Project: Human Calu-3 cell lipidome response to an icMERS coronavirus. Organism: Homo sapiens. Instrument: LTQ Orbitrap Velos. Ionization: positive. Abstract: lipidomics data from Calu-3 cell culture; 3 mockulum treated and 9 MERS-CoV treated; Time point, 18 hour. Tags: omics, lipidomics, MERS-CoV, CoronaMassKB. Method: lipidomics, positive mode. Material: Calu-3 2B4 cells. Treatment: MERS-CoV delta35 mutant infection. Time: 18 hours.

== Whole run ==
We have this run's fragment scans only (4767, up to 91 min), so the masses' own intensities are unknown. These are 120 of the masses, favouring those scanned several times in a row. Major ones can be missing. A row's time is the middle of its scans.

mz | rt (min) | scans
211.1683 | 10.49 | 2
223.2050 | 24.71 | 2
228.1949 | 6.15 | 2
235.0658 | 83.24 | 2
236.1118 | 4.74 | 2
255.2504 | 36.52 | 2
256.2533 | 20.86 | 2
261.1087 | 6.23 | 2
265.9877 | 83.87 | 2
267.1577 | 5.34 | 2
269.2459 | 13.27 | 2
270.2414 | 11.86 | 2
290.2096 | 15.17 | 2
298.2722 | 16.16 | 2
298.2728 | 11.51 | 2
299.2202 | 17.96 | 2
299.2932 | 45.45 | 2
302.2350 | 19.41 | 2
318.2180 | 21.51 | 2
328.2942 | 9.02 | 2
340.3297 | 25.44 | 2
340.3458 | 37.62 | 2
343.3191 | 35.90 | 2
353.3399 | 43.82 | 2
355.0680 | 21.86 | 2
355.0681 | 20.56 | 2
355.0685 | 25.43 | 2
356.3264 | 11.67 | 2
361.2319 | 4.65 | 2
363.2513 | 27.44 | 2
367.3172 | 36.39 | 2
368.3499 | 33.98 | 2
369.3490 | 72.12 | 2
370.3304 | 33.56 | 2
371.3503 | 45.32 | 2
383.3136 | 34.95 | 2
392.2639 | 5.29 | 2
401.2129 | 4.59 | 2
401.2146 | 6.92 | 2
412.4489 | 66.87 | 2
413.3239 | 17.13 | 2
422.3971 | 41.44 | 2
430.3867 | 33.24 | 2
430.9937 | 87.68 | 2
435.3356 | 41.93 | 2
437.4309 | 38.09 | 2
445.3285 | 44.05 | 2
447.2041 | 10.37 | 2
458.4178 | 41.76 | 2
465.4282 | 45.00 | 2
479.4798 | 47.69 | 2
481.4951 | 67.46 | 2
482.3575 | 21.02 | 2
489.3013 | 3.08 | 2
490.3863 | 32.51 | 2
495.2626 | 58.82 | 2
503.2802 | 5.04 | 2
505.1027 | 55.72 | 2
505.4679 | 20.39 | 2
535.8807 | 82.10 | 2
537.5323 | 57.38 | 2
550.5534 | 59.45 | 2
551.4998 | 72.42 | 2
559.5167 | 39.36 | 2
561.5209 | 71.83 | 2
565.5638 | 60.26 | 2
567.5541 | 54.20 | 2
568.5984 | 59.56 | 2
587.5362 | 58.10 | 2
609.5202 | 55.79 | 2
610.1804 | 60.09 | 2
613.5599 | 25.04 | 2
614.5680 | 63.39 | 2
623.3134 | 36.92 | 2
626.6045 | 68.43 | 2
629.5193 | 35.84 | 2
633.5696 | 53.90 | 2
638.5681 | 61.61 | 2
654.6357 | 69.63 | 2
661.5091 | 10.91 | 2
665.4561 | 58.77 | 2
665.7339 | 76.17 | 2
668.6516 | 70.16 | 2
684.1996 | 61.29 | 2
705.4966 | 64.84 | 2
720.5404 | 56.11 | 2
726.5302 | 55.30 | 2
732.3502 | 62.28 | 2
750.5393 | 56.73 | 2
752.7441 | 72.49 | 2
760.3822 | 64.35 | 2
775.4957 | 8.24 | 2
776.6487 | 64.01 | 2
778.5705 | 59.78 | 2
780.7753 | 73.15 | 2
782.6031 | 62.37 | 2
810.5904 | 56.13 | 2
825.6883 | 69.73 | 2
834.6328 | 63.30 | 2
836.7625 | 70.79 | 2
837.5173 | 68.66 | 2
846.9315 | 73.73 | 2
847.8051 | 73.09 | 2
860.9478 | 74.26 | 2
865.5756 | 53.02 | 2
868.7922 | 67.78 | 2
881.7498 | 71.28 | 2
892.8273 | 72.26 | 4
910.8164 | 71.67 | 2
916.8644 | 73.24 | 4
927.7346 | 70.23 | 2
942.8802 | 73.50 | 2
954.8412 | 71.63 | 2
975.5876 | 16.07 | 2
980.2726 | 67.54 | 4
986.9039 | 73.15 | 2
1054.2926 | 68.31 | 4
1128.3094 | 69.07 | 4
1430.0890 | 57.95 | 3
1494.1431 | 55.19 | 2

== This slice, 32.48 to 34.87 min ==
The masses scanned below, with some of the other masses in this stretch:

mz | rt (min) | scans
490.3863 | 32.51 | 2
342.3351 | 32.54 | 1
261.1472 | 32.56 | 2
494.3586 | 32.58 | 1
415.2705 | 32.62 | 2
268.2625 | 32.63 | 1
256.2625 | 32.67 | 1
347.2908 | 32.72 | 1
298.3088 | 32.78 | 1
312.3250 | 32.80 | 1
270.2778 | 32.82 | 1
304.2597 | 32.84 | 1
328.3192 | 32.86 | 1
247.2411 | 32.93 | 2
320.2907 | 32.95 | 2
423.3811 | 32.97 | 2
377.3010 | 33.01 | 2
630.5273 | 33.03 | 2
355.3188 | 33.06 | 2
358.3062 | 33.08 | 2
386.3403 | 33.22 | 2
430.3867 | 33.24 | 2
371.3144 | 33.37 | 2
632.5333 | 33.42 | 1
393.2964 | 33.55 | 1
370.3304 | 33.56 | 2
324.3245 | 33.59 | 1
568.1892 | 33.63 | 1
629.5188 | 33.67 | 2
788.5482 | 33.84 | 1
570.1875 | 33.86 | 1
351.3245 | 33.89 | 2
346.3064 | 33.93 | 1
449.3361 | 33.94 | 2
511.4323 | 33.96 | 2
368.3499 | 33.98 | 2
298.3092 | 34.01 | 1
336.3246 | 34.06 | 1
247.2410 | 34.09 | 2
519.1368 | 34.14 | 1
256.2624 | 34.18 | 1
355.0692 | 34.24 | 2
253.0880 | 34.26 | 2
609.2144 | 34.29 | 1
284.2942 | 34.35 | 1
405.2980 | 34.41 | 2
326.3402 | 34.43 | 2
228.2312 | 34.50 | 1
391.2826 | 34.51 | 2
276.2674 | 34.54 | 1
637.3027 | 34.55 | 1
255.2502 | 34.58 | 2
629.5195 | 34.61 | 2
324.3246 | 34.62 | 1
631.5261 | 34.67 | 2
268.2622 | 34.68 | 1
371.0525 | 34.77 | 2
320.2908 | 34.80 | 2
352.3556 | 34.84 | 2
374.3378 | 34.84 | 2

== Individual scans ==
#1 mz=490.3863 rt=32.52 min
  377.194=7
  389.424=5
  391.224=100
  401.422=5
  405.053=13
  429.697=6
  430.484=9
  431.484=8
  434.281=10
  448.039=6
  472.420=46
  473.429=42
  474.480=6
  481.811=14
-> Ion formula probably C30H52NO4+.

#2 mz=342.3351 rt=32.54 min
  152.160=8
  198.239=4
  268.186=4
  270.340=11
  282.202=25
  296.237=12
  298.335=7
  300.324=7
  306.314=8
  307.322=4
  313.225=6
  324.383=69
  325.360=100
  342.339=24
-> Ion formula C21H44NO2+; adduct and structure open. A better scan would help confirm this. Much of the strong signal is not assigned to this ion.

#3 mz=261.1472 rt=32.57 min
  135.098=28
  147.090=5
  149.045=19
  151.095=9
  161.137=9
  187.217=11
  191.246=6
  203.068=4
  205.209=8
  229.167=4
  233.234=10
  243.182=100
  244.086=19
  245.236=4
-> Ion formula probably C16H21O3+. A better scan would help confirm this. Much of the strong signal is not assigned to this ion.

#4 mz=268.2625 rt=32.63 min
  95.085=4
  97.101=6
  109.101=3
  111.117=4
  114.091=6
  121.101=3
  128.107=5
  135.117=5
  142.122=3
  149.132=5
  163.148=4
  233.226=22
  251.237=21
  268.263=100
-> Tentatively the lipid FA 17:1 amide (C17H33NO, [M+H]+). Estimated probability 0.62.
Peaks:
  m/z 268.263 C17H34NO+ (precursor)
  m/z 251.237 C17H31O+ loss of NH3
  m/z 233.226 C17H29+ loss of H2O + NH3
  m/z 142.122 C8H16NO+ loss of C9H18
  m/z 135.117 C10H15+
  m/z 128.107 C7H14NO+ loss of C10H20
  m/z 121.101 C9H13+
  m/z 114.091 C6H12NO+ loss of C11H22
  m/z 111.117 C8H15+ loss of C9H19NO
  m/z 109.101 C8H13+ loss of C9H21NO
  m/z 97.101 C7H13+ loss of C10H21NO
  m/z 95.085 C7H11+ loss of C10H23NO

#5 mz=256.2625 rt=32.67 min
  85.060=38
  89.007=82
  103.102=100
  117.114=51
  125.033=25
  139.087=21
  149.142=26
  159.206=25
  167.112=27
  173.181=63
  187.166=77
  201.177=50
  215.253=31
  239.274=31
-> Ion formula probably C16H34NO+.

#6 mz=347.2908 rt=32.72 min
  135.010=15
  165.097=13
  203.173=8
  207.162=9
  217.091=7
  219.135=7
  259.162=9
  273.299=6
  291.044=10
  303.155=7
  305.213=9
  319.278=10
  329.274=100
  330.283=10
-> Ion formula probably C21H40NaO2+. This ion alone may not settle the call. Much of the strong signal is not assigned to this ion.

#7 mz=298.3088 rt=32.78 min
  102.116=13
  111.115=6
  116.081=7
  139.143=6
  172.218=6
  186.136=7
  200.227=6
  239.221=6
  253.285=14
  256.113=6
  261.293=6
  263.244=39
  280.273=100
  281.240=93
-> Ion formula probably C19H40NO+.

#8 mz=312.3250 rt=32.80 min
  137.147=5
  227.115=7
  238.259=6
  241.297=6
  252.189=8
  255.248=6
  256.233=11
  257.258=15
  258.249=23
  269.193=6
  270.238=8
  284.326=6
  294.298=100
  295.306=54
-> Ion formula probably C20H42NO+. A better scan would help confirm this.

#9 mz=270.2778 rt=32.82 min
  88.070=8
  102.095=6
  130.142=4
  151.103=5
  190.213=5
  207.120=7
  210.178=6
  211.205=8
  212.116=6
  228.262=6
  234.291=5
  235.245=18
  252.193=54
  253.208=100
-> Ion formula probably C17H36NO+. A better scan would help confirm this. Much of the strong signal is not assigned to this ion.

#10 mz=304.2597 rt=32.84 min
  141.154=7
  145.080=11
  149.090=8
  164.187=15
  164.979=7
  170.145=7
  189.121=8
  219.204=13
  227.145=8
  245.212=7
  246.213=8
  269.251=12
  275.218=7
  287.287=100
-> Ion formula C18H35NNaO+; adduct and structure open. This ion alone may not settle the call. Much of the strong signal is not assigned to this ion.

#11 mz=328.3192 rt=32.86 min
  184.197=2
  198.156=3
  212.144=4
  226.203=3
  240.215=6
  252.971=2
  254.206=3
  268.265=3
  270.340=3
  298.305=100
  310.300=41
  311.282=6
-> Ion formula C20H42NO2+; adduct and structure open.

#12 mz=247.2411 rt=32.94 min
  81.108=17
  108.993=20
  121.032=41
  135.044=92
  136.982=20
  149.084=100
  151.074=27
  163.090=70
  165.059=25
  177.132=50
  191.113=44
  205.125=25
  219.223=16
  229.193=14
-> Ion formula C18H31+; adduct and structure open. A better scan would help confirm this. Much of the strong signal is not assigned to this ion.

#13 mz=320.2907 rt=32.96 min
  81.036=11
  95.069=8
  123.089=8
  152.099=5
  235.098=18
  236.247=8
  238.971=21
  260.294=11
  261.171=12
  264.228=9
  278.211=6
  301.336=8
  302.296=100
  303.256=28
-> Ion formula probably C19H39NNaO+. This ion alone may not settle the call. Much of the strong signal is not assigned to this ion.

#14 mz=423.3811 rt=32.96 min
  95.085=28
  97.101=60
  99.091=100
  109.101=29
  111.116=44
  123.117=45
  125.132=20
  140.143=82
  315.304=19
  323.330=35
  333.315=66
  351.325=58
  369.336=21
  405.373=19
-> Ion formula probably C27H51O3+. Estimated probability 0.81.
Peaks:
  m/z 405.373 C27H49O2+ loss of H2O
  m/z 369.336 C23H45O3+ loss of C4H6
  m/z 351.325 C23H43O2+ loss of C4H8O
  m/z 333.315 C23H41O+ loss of C4H10O2
  m/z 323.330 C22H43O+ loss of C5H8O2
  m/z 125.132 C9H17+
  m/z 123.117 C9H15+
  m/z 111.116 C8H15+
  m/z 109.101 C8H13+
  m/z 97.101 C7H13+
  m/z 95.085 C7H11+

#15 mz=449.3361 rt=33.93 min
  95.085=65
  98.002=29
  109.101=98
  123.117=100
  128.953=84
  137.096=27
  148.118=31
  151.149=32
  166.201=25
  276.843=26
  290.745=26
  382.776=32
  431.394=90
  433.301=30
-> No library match. No confident formula. Small ions: 137.096 C9H13O+, 123.117 C9H15+, 109.101 C8H13+, 95.085 C7H11+.

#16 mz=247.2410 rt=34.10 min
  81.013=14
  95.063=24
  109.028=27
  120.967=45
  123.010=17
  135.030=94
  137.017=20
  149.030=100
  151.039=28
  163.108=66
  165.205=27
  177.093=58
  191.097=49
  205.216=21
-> Ion formula C18H31+; adduct and structure open. A better scan would help confirm this. Much of the strong signal is not assigned to this ion.

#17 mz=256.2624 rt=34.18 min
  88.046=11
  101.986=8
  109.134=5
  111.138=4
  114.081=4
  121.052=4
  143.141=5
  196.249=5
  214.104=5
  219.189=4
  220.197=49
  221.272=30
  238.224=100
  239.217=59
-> Ion formula probably C16H34NO+. A better scan would help confirm this. Much of the strong signal is not assigned to this ion.

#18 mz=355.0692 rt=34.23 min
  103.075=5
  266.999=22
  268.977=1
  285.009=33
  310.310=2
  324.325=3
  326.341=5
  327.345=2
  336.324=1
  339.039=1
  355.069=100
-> Reads as siloxane background ion. Estimated probability 0.95.

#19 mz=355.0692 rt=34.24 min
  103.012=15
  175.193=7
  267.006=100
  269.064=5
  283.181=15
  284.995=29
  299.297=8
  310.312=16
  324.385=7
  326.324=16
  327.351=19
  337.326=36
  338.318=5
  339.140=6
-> Reads as siloxane background ion. A better scan would help confirm this. Estimated probability 0.93.

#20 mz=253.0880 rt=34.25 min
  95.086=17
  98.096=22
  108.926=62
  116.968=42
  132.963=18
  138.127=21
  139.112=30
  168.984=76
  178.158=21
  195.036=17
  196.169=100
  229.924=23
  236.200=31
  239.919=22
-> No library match. No confident formula. Small ions: 139.112 C9H15O+, 95.086 C7H11+.

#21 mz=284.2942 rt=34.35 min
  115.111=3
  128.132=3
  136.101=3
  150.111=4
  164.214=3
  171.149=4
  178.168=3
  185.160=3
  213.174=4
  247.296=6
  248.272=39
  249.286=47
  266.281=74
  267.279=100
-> Ion formula probably C18H38NO+. A better scan would help confirm this. Much of the strong signal is not assigned to this ion.

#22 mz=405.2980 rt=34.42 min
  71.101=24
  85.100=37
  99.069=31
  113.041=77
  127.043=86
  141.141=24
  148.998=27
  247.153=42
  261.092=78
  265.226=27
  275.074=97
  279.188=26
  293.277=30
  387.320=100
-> Ion formula probably C25H41O4+. A better scan would help confirm this. Much of the strong signal is not assigned to this ion.

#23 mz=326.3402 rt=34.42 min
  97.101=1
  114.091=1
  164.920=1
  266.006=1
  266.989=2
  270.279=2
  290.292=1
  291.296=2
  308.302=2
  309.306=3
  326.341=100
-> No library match. No confident formula. Losses from the precursor: C4H8 to 270.279. Small ions: 114.091 C6H12NO+, 97.101 C7H13+.

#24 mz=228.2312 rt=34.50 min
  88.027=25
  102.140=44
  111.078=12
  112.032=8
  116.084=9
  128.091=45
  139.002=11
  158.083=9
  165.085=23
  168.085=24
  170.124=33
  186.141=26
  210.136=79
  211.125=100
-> Ion formula probably C14H30NO+. A better scan would help confirm this. Much of the strong signal is not assigned to this ion.

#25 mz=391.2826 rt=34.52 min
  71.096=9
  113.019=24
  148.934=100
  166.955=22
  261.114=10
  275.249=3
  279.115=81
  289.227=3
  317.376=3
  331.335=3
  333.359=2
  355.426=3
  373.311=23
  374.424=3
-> Ion formula probably C24H39O4+. A better scan would help confirm this. Much of the strong signal is not assigned to this ion.

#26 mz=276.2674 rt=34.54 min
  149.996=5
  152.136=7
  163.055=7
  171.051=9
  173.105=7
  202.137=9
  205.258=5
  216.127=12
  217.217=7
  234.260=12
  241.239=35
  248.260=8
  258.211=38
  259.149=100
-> Ion formula C19H34N+; adduct and structure open. A better scan would help confirm this. Much of the strong signal is not assigned to this ion.

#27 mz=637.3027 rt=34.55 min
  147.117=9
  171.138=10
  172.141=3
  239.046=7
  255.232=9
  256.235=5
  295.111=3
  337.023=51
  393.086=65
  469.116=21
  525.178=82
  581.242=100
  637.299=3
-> Ion formula probably C33H51O8P2+. Estimated probability 0.58.
Possible structures for C33H50O8P2 [M+H]+ (probability):
  CC(C)(C)c1ccc(OP2(=O)OCC3(CO2)COP(=O)(Oc2ccc(C(C)(C)C)cc2C(C)(C)C)OC3)c(C(C)(C)C)c1: 28%
  not listed: 72%
Peaks:
  m/z 637.299 C33H51O8P2+ (precursor)
  m/z 581.242 C29H43O8P2+ loss of C4H8
  m/z 525.178 C25H35O8P2+ loss of C8H16
  m/z 469.116 C21H27O8P2+ loss of C12H24
  m/z 393.086 C15H23O8P2+
  m/z 337.023 C11H15O8P2+
  m/z 255.232 C16H31O2+
  m/z 239.046 C11H12O4P+
  m/z 171.138 C10H19O2+
  m/z 147.117 C11H15+

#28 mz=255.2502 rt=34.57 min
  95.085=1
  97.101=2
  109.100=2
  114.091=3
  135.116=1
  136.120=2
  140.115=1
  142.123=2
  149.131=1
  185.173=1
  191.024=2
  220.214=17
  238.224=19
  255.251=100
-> Ion formula probably C16H32NO+. What was isolated is the M+1 isotope of that ion.

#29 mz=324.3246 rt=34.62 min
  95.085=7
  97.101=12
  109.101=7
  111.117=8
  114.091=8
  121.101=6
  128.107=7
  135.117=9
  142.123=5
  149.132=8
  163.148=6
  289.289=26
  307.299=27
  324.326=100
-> Likely formula C21H41NO ([M+H]+, ion C21H42NO+). Estimated probability 0.94.
Peaks:
  m/z 324.326 C21H42NO+ (precursor)
  m/z 307.299 C21H39O+ loss of NH3
  m/z 289.289 C21H37+ loss of H2O + NH3
  m/z 163.148 C12H19+
  m/z 149.132 C11H17+
  m/z 142.123 C8H16NO+ loss of C13H26
  m/z 135.117 C10H15+
  m/z 128.107 C7H14NO+ loss of C14H28
  m/z 121.101 C9H13+
  m/z 114.091 C6H12NO+
  m/z 111.117 C8H15+
  m/z 109.101 C8H13+
  m/z 97.101 C7H13+
  m/z 95.085 C7H11+

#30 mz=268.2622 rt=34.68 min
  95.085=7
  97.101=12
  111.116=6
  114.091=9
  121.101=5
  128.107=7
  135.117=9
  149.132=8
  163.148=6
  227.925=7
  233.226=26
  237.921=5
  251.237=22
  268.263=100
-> Tentatively the lipid FA 17:1 amide (C17H33NO, [M+H]+). Estimated probability 0.61.
Peaks:
  m/z 268.263 C17H34NO+ (precursor)
  m/z 251.237 C17H31O+ loss of NH3
  m/z 233.226 C17H29+ loss of H2O + NH3
  m/z 135.117 C10H15+
  m/z 128.107 C7H14NO+ loss of C10H20
  m/z 121.101 C9H13+
  m/z 114.091 C6H12NO+ loss of C11H22
  m/z 111.116 C8H15+ loss of C9H19NO
  m/z 97.101 C7H13+ loss of C10H21NO
  m/z 95.085 C7H11+ loss of C10H23NO

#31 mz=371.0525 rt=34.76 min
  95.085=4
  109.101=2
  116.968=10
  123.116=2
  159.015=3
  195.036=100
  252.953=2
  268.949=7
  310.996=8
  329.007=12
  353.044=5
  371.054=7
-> Reads as metal adduct ion. A better scan would help confirm this. Estimated probability 0.76.

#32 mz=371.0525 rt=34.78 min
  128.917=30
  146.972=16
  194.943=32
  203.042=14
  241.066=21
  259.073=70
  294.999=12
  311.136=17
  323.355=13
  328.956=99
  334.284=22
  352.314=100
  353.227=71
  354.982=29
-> Reads as metal adduct ion. A better scan would help confirm this. Estimated probability 0.76.

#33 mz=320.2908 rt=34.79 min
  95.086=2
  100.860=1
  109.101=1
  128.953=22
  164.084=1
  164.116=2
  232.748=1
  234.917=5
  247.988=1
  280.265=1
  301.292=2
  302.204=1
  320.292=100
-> Ion formula probably C19H39NNaO+. This ion alone may not settle the call.

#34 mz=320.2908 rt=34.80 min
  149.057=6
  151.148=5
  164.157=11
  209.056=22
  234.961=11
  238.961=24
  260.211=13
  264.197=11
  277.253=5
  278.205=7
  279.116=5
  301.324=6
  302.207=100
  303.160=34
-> Ion formula probably C19H39NNaO+. This ion alone may not settle the call. Much of the strong signal is not assigned to this ion.

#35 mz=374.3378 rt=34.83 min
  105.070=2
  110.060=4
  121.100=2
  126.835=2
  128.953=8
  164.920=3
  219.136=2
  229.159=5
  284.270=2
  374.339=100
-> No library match. No confident formula. Small ions: 121.100 C9H13+, 110.060 C6H8NO+, 105.070 C8H9+.

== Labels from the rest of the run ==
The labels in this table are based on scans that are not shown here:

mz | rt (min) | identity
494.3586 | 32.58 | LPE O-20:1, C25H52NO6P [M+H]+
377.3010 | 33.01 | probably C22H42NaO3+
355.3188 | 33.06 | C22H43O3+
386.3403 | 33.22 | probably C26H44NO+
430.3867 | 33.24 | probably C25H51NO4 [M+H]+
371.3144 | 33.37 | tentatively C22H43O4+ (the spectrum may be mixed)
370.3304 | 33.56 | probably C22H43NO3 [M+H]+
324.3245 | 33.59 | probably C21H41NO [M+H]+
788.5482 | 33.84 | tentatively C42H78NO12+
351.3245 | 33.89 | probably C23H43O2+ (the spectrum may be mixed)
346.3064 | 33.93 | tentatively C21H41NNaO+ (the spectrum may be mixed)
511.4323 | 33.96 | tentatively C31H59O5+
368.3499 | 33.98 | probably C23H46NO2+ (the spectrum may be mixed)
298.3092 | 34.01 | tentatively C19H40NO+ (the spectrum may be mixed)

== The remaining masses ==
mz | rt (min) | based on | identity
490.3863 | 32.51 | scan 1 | tentatively C30H52NO4+
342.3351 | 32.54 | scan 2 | probably C21H44NO2+ (the spectrum may be mixed)
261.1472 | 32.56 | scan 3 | tentatively C16H21O3+ (the spectrum may be mixed)
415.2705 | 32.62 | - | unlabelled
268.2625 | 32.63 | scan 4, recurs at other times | tentatively FA 17:1 amide, C17H33NO [M+H]+, usually a lab contaminant (perhaps background, or a peak's tail)
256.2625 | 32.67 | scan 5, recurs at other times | tentatively C16H34NO+ (perhaps background, or a peak's tail)
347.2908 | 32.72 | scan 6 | tentatively C21H40NaO2+ (the spectrum may be mixed)
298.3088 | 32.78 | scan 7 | tentatively C19H40NO+
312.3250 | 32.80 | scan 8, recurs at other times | tentatively C20H42NO+ (perhaps background, or a peak's tail)
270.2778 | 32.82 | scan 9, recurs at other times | tentatively C17H36NO+ (the spectrum may be mixed) (perhaps background, or a peak's tail)
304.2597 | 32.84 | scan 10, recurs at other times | probably C18H35NNaO+ (the spectrum may be mixed) (perhaps background, or a peak's tail)
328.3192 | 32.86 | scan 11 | probably C20H42NO2+
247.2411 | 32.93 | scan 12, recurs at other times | probably C18H31+ (the spectrum may be mixed) (perhaps background, or a peak's tail)
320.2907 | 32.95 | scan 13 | tentatively C19H39NNaO+ (the spectrum may be mixed)
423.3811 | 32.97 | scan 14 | tentatively C27H51O3+
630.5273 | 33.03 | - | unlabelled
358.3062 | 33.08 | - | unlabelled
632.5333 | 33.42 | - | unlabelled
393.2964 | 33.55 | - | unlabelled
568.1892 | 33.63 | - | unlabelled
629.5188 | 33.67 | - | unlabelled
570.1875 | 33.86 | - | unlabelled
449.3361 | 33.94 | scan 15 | unlabelled
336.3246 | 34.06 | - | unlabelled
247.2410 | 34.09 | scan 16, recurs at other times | probably C18H31+ (the spectrum may be mixed) (perhaps background, or a peak's tail)
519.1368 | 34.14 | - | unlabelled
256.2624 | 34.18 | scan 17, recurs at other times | tentatively C16H34NO+ (the spectrum may be mixed) (perhaps background, or a peak's tail)
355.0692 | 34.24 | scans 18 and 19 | probably a siloxane background ion
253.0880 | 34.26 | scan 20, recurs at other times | unlabelled (perhaps background, or a peak's tail)
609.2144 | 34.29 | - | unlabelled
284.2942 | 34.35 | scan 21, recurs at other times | tentatively C18H38NO+ (the spectrum may be mixed) (perhaps background, or a peak's tail)
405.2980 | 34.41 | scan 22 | tentatively C25H41O4+ (the spectrum may be mixed)
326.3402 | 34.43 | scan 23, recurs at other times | unlabelled (perhaps background, or a peak's tail)
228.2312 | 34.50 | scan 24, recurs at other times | tentatively C14H30NO+ (the spectrum may be mixed) (perhaps background, or a peak's tail)
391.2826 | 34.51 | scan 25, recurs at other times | tentatively C24H39O4+ (the spectrum may be mixed) (perhaps background, or a peak's tail)
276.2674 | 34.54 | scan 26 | probably C19H34N+ (the spectrum may be mixed)
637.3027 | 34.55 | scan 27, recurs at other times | tentatively C33H51O8P2+ (perhaps background, or a peak's tail)
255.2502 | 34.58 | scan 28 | perhaps an isotope peak of C16H32NO+
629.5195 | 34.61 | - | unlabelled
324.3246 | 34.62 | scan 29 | probably C21H41NO [M+H]+
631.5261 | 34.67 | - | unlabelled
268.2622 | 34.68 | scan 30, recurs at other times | tentatively FA 17:1 amide, C17H33NO [M+H]+, usually a lab contaminant (perhaps background, or a peak's tail)
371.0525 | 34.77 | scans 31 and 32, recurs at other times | probably a metal adduct ion (perhaps background, or a peak's tail)
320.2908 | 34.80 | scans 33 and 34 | tentatively C19H39NNaO+
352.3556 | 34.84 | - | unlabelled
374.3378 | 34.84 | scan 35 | unlabelled